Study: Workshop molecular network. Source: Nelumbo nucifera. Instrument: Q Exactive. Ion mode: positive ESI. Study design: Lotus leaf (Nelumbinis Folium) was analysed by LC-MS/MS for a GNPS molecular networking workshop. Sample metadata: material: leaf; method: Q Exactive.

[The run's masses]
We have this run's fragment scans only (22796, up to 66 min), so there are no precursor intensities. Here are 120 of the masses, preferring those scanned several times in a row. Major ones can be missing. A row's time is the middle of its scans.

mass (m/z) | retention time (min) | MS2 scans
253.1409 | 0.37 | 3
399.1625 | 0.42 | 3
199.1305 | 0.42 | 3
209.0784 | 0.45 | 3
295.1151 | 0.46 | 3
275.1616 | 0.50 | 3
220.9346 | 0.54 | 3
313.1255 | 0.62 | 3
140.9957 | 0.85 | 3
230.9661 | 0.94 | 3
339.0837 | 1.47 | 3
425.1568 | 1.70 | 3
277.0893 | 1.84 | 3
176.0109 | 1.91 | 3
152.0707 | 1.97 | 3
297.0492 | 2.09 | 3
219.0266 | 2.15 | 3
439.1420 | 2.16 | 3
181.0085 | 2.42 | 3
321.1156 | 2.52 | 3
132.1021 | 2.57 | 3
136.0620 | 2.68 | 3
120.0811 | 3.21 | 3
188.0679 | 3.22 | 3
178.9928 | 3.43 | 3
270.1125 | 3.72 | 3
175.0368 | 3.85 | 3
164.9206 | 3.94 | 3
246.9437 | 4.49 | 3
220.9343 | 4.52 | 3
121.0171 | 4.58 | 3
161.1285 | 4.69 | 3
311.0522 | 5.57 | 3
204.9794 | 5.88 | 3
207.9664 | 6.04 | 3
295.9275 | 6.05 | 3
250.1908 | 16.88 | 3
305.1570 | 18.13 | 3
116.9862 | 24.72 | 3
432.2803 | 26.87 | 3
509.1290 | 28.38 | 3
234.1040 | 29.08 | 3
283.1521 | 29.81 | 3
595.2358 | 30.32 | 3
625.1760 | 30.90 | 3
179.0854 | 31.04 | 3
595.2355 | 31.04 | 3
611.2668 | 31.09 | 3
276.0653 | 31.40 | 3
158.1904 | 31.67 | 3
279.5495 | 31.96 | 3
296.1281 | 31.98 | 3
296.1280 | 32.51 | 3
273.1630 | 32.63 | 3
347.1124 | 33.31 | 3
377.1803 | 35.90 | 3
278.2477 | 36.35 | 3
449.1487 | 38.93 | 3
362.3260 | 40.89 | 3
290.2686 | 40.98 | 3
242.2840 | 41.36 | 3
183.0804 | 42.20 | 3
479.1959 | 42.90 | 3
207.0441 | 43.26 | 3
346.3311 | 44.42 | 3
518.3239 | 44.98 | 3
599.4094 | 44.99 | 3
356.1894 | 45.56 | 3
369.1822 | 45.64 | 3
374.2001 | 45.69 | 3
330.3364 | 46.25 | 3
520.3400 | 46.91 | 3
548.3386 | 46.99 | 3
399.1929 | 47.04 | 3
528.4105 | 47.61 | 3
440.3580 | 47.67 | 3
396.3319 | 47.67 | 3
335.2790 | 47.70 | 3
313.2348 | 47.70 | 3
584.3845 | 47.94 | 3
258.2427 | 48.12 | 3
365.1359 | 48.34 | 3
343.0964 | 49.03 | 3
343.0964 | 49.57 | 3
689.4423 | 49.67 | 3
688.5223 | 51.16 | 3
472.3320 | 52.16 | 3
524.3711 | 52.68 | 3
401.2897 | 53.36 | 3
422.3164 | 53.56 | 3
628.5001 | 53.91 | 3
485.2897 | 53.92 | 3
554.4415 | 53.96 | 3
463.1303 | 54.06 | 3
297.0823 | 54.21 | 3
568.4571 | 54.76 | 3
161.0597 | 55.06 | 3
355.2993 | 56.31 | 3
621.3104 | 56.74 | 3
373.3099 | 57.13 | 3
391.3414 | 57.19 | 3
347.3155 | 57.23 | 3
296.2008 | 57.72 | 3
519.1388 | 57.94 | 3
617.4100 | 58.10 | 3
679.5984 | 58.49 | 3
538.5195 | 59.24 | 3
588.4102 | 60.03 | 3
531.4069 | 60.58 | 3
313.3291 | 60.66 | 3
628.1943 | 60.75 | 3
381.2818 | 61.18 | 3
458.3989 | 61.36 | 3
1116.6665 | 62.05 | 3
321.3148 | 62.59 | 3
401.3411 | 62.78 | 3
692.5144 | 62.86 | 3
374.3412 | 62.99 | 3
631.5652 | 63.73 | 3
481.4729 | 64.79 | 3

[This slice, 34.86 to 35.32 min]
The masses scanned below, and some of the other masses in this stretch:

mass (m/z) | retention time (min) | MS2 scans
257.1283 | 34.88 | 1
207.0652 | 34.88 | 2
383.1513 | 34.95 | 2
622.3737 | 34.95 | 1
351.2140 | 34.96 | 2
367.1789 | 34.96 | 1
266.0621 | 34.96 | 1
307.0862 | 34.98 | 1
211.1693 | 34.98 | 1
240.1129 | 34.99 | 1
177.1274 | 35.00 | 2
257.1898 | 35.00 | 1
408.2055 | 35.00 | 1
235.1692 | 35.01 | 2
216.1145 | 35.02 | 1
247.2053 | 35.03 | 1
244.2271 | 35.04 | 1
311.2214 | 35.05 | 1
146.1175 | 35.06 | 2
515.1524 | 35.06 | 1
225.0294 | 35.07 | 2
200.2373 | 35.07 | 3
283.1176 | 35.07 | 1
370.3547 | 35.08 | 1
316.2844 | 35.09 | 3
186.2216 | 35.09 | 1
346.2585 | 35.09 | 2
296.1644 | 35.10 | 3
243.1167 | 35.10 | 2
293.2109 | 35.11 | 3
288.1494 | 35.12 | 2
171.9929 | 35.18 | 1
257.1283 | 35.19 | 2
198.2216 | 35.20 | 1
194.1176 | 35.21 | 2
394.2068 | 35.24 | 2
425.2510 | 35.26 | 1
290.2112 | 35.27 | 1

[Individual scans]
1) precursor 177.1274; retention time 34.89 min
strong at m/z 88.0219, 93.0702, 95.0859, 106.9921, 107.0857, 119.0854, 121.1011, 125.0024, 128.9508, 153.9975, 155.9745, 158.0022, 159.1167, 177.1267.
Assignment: Composition C12H17O+; not identified further. Some main peaks are unassigned, so the spectrum may be mixed.

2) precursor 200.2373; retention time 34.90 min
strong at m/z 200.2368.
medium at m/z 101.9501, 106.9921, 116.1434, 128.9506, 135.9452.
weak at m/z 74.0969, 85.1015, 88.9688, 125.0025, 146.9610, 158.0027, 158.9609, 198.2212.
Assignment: Composition C13H30N+; not identified further.

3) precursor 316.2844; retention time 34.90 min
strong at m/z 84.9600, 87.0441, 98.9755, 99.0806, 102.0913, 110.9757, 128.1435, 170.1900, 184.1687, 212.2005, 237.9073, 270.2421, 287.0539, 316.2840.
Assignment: Composition C18H38NO3+; not identified further.

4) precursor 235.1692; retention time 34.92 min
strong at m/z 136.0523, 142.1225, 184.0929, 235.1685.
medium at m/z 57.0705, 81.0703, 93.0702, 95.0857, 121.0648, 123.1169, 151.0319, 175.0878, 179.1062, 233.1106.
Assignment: Ion C15H23O2+, likely [M+H]+ of C15H22O2; structure open. Estimated probability 0.77.
Assigned peaks: 235.1685 C15H23O2+ (precursor); 179.1062 C11H15O2+ (C4H8 lost); 136.0523 C8H8O2+•; 123.1169 C9H15+; 121.0648 C8H9O+; 95.0857 C7H11+; 93.0702 C7H9+; 81.0703 C6H9+; 57.0705 C4H9+

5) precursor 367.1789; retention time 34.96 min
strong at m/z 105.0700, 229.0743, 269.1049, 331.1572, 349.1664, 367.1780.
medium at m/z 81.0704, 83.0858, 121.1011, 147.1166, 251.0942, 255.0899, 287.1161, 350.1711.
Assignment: Losses from the precursor: 2 H2O to 331.1572. By mass alone: 147.1166 C11H15+, 121.1011 C9H13+, 105.0700 C8H9+, 83.0858 C6H11+, 81.0704 C6H9+.

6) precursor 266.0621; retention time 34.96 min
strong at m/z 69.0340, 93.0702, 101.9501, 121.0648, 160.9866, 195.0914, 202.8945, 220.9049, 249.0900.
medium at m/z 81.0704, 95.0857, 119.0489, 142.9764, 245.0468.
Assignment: By mass alone: 81.0704 C6H9+, 69.0340 C4H5O+.

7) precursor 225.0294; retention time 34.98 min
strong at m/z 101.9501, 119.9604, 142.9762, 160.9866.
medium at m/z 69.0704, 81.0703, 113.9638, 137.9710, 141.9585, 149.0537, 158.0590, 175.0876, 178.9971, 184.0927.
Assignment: Reads as inorganic or metal-containing ion. Estimated probability 0.80.

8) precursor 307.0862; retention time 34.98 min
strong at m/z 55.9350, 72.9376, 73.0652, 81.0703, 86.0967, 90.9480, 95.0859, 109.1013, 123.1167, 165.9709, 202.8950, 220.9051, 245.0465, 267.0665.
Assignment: By mass alone: 123.1167 C9H15+, 109.1013 C8H13+, 95.0859 C7H11+, 86.0967 C5H12N+, 81.0703 C6H9+, 73.0652 C4H9O+. Possible markers: 86.0967 (leucine or isoleucine immonium).

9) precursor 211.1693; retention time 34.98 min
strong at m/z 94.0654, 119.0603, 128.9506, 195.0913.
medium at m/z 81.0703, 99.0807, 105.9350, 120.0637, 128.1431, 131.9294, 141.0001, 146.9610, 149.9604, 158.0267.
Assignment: Tentative composition C13H23O2+. Some main peaks are unassigned, so the spectrum may be mixed.

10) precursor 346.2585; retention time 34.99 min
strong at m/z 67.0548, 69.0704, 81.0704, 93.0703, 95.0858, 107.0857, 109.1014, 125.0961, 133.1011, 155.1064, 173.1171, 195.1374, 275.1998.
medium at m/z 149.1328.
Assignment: Ion C18H36NO5+, likely [M+NH4]+ of C18H32O5; structure open. Estimated probability 0.82.
Assigned peaks: 173.1171 C9H17O3+; 155.1064 C9H15O2+; 149.1328 C11H17+; 133.1011 C10H13+; 125.0961 C8H13O+; 109.1014 C8H13+; 107.0857 C8H11+; 95.0858 C7H11+; 93.0703 C7H9+; 81.0704 C6H9+; 69.0704 C5H9+; 67.0548 C5H7+

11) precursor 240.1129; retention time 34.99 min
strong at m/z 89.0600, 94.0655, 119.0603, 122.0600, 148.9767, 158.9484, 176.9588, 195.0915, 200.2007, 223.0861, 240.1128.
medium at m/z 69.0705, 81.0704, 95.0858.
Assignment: Ion C14H14N3O+, likely [M+H]+ of C14H13N3O; structure open. Estimated probability 0.91.
Assigned peaks: 240.1128 C14H14N3O+ (precursor); 223.0861 C14H11N2O+ (NH3 lost); 195.0915 C13H11N2+ (CH3NO lost); 122.0600 C7H8NO+; 119.0603 C7H7N2+; 94.0655 C6H8N+; 81.0704 C6H9+; 69.0705 C5H9+

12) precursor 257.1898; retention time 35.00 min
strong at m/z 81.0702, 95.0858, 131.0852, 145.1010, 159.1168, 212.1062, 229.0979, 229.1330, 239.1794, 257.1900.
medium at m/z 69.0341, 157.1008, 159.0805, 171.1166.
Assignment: Composition C18H25O+; not identified further. Estimated probability 0.99.
Structure candidates for C18H24O [M+H]+, most likely first: Cc1ccc2c(c1)C1(C)CCCC(C)(C=O)C1CC2: 0.16; Cc1ccc2c(c1)CCC1C(C)(C=O)CCCC21C (in silico): 0.07; not listed: 0.77
Assigned peaks: 257.1900 C18H25O+ (precursor); 239.1794 C18H23+ (H2O lost); 171.1166 C13H15+ (C5H10O lost); 159.1168 C12H15+ (C6H10O lost); 159.0805 C11H11O+ (C7H14 lost); 157.1008 C12H13+; 145.1010 C11H13+; 131.0852 C10H11+; 95.0858 C7H11+; 81.0702 C6H9+; 69.0341 C4H5O+

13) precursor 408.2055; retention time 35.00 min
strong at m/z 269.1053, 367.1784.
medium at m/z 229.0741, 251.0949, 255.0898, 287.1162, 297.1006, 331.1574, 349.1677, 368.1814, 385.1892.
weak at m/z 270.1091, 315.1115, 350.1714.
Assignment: Formula candidates: C18H34NO7S+ 0.09.

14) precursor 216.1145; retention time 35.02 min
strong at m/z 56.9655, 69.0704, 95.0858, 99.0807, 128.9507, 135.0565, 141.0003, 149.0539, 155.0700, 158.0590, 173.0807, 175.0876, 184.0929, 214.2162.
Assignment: By mass alone: 99.0807 C6H11O+, 95.0858 C7H11+, 69.0704 C5H9+.

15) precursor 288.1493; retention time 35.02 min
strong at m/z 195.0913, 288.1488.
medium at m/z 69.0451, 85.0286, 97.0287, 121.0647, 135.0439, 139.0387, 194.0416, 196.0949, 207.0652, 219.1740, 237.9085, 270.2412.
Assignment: [M+H]+ of C19H17N3; best candidate, uncertain: C.I. Basic Red 9, N=C1C=CC(=C(c2ccc(N)cc2)c2ccc(N)cc2)C=C1.

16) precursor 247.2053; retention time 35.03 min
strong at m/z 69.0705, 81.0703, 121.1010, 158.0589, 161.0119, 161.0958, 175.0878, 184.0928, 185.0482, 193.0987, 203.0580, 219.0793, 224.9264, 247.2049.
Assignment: Tentative composition C17H27O+. Some main peaks are unassigned, so the spectrum may be mixed.

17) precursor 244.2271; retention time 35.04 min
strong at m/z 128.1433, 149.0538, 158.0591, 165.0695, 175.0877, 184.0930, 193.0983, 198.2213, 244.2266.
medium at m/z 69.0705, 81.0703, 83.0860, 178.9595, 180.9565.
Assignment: Composition C14H30NO2+; not identified further. Some main peaks are unassigned, so the spectrum may be mixed.

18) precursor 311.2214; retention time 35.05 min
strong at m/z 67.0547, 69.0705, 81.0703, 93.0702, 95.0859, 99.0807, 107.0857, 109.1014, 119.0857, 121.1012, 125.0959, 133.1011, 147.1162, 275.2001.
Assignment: Composition C18H31O4+; not identified further. Estimated probability 1.00.
Assigned peaks: 275.2001 C18H27O2+ (2 H2O lost); 147.1162 C11H15+; 133.1011 C10H13+; 125.0959 C8H13O+; 121.1012 C9H13+; 119.0857 C9H11+; 109.1014 C8H13+; 107.0857 C8H11+; 99.0807 C6H11O+; 95.0859 C7H11+; 93.0702 C7H9+; 81.0703 C6H9+; 69.0705 C5H9+; 67.0547 C5H7+

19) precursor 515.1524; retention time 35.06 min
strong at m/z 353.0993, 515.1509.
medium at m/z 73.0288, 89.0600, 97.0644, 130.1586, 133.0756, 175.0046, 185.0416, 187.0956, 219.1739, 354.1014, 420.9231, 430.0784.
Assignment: Tentative composition C24H28NaO11+. Estimated probability 0.81.
Assigned peaks: 515.1509 C24H28NaO11+ (precursor); 353.0993 C18H18NaO6+; 219.1739 C15H23O+; 185.0416 C6H10NaO5+; 97.0644 C6H9O+; 89.0600 C4H9O2+; 73.0288 C3H5O2+

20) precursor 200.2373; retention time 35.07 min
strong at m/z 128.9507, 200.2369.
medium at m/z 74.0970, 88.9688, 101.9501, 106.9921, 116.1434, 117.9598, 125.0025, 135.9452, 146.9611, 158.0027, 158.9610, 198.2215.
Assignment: Tentative composition C13H30N+. Some main peaks are unassigned, so the spectrum may be mixed.

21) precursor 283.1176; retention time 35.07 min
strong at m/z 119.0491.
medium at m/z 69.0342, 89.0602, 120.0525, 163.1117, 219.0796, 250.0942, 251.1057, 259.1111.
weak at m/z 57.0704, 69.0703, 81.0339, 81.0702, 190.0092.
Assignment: Ion C14H19O6+, likely [M+H]+ of C14H18O6; structure open. Estimated probability 0.97. Likely class: Benzene and substituted derivatives.
Assigned peaks: 163.1117 C11H15O+; 119.0491 C8H7O+; 89.0602 C4H9O2+; 81.0339 C5H5O+; 69.0342 C4H5O+

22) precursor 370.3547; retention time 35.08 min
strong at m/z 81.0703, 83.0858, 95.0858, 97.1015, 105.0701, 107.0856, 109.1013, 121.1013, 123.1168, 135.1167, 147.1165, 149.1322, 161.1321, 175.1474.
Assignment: Tentatively 5-beta-cholestan-3-beta,6-beta-diol, CC(C)CCCC(C)C1CCC2C3CC(O)C4CC(O)CCC4(C)C3CCC12C or a related isomer (C27H48O2, [M+H-2H2O]+). What was isolated is the M+1 isotope of that ion. Estimated probability 0.61.

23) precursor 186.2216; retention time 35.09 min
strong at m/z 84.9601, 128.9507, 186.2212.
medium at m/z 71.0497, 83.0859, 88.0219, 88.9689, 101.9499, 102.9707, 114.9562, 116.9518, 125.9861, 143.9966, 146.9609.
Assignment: Reads as inorganic or metal-containing ion. Estimated probability 0.80.

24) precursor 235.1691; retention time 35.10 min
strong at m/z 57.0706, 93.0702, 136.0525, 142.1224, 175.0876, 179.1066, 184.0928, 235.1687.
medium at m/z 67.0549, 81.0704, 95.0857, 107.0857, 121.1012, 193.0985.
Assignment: Ion C15H23O2+, likely [M+H]+ of C15H22O2; structure open. Estimated probability 0.78.
Assigned peaks: 235.1687 C15H23O2+ (precursor); 179.1066 C11H15O2+ (C4H8 lost); 136.0525 C8H8O2+•; 121.1012 C9H13+; 107.0857 C8H11+; 95.0857 C7H11+; 93.0702 C7H9+; 81.0704 C6H9+; 67.0549 C5H7+; 57.0706 C4H9+

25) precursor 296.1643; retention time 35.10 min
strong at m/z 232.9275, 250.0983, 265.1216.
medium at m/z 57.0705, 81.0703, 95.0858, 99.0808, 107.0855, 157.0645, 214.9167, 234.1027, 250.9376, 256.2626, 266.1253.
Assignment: Composition C19H22NO2+; not identified further.

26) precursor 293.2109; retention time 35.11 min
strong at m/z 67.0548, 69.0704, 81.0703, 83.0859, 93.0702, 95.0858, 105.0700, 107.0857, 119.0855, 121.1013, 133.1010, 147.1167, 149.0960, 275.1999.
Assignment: Composition C18H29O3+; not identified further. Estimated probability 1.00. Likely class: Fatty Acyls.
Assigned peaks: 275.1999 C18H27O2+ (H2O lost); 149.0960 C10H13O+; 147.1167 C11H15+; 133.1010 C10H13+; 121.1013 C9H13+; 119.0855 C9H11+; 107.0857 C8H11+; 105.0700 C8H9+; 95.0858 C7H11+; 93.0702 C7H9+; 83.0859 C6H11+; 81.0703 C6H9+; 69.0704 C5H9+; 67.0548 C5H7+

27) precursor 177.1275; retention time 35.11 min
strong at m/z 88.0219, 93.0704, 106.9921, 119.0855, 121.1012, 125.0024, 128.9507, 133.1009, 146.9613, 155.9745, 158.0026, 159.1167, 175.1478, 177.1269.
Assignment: Composition C12H17O+; not identified further. Some main peaks are unassigned, so the spectrum may be mixed.

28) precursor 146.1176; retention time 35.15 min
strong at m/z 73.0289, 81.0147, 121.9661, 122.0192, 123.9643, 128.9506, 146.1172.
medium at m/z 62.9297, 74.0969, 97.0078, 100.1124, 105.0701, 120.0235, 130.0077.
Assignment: Tentative composition C7H16NO2+. Some main peaks are unassigned, so the spectrum may be mixed.

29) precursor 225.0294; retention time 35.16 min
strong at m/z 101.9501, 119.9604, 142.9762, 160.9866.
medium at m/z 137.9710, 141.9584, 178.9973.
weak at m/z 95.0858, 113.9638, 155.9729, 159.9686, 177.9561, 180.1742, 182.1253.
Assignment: Reads as inorganic or metal-containing ion. Estimated probability 0.80.

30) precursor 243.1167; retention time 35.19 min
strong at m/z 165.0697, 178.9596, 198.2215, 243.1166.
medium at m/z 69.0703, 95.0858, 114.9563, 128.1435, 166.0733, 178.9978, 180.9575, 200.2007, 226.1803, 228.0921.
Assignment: Tentative composition C19H15+.

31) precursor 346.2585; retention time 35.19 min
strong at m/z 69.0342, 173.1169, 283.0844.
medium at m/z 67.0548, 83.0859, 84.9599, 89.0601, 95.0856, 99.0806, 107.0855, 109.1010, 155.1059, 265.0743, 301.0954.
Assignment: Composition C18H36NO5+; not identified further. Estimated probability 0.91.
Assigned peaks: 173.1169 C9H17O3+; 155.1059 C9H15O2+; 109.1010 C8H13+; 107.0855 C8H11+; 99.0806 C6H11O+; 95.0856 C7H11+; 83.0859 C6H11+; 69.0342 C4H5O+; 67.0548 C5H7+

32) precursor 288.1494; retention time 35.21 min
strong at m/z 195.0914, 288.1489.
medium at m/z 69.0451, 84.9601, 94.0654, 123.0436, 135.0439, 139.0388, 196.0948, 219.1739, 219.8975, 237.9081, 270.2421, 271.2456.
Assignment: Ion C19H18N3+, likely [M+H]+ of C19H17N3; structure open.

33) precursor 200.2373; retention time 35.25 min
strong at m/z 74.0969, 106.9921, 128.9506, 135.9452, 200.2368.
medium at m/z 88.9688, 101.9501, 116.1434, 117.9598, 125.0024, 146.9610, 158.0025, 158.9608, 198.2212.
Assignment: Tentative composition C13H30N+. Some main peaks are unassigned, so the spectrum may be mixed.

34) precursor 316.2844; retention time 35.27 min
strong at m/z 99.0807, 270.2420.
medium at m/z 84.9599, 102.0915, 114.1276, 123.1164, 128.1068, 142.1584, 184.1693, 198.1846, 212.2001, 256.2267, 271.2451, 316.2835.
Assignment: Composition C18H38NO3+; not identified further.

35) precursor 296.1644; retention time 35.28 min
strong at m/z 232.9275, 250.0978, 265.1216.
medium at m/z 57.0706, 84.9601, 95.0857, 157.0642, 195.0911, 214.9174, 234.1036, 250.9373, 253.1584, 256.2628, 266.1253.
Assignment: Composition C19H22NO2+; not identified further.

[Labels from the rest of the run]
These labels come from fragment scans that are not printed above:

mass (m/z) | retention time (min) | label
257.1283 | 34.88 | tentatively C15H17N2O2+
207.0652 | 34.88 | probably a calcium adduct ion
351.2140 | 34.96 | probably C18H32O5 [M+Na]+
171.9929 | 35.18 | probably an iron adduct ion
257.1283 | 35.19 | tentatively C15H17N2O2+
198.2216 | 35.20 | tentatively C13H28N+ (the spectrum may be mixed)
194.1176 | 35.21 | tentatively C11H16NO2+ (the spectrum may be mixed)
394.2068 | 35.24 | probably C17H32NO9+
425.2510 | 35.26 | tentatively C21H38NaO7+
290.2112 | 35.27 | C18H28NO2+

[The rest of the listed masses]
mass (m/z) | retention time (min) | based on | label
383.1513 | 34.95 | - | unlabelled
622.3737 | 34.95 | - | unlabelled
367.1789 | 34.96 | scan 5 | unlabelled
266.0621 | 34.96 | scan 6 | unlabelled
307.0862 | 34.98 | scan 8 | unlabelled
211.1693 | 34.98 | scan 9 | tentatively C13H23O2+ (the spectrum may be mixed)
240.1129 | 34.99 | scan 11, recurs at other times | probably C14H13N3O [M+H]+ (perhaps background, or a peak's tail)
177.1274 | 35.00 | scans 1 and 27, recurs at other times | probably C12H17O+ (the spectrum may be mixed) (perhaps background, or a peak's tail)
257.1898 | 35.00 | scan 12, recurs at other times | C18H25O+ (perhaps background, or a peak's tail)
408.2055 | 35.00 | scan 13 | unlabelled
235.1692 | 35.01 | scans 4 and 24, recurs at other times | probably C15H22O2 [M+H]+ (perhaps background, or a peak's tail)
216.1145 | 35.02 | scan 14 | unlabelled
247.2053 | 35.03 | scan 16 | tentatively C17H27O+ (the spectrum may be mixed)
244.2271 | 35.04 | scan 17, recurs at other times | probably C14H30NO2+ (the spectrum may be mixed) (perhaps background, or a peak's tail)
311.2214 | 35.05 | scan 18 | C18H31O4+
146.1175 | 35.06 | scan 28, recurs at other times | tentatively C7H16NO2+ (the spectrum may be mixed) (perhaps background, or a peak's tail)
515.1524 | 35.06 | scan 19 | tentatively C24H28NaO11+
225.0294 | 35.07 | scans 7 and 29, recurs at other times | probably an inorganic or metal-containing ion (perhaps background, or a peak's tail)
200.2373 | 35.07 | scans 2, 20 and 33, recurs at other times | probably C13H30N+ (perhaps background, or a peak's tail)
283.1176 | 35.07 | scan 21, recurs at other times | probably C14H18O6 [M+H]+ (perhaps background, or a peak's tail)
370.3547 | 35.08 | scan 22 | perhaps an isotope peak of C27H45+
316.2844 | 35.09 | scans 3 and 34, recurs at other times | probably C18H38NO3+ (perhaps background, or a peak's tail)
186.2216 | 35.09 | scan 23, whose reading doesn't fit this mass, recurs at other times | unlabelled (perhaps background, or a peak's tail)
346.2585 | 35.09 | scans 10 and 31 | probably C18H32O5 [M+NH4]+
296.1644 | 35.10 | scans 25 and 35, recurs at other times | probably C19H22NO2+ (perhaps background, or a peak's tail)
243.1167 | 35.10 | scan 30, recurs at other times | tentatively C19H15+ (perhaps background, or a peak's tail)
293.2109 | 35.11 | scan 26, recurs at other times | C18H29O3+ (perhaps background, or a peak's tail)
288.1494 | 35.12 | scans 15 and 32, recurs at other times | tentatively C.I. Basic Red 9, C19H17N3 [M+H]+, usually a lab contaminant (perhaps background, or a peak's tail)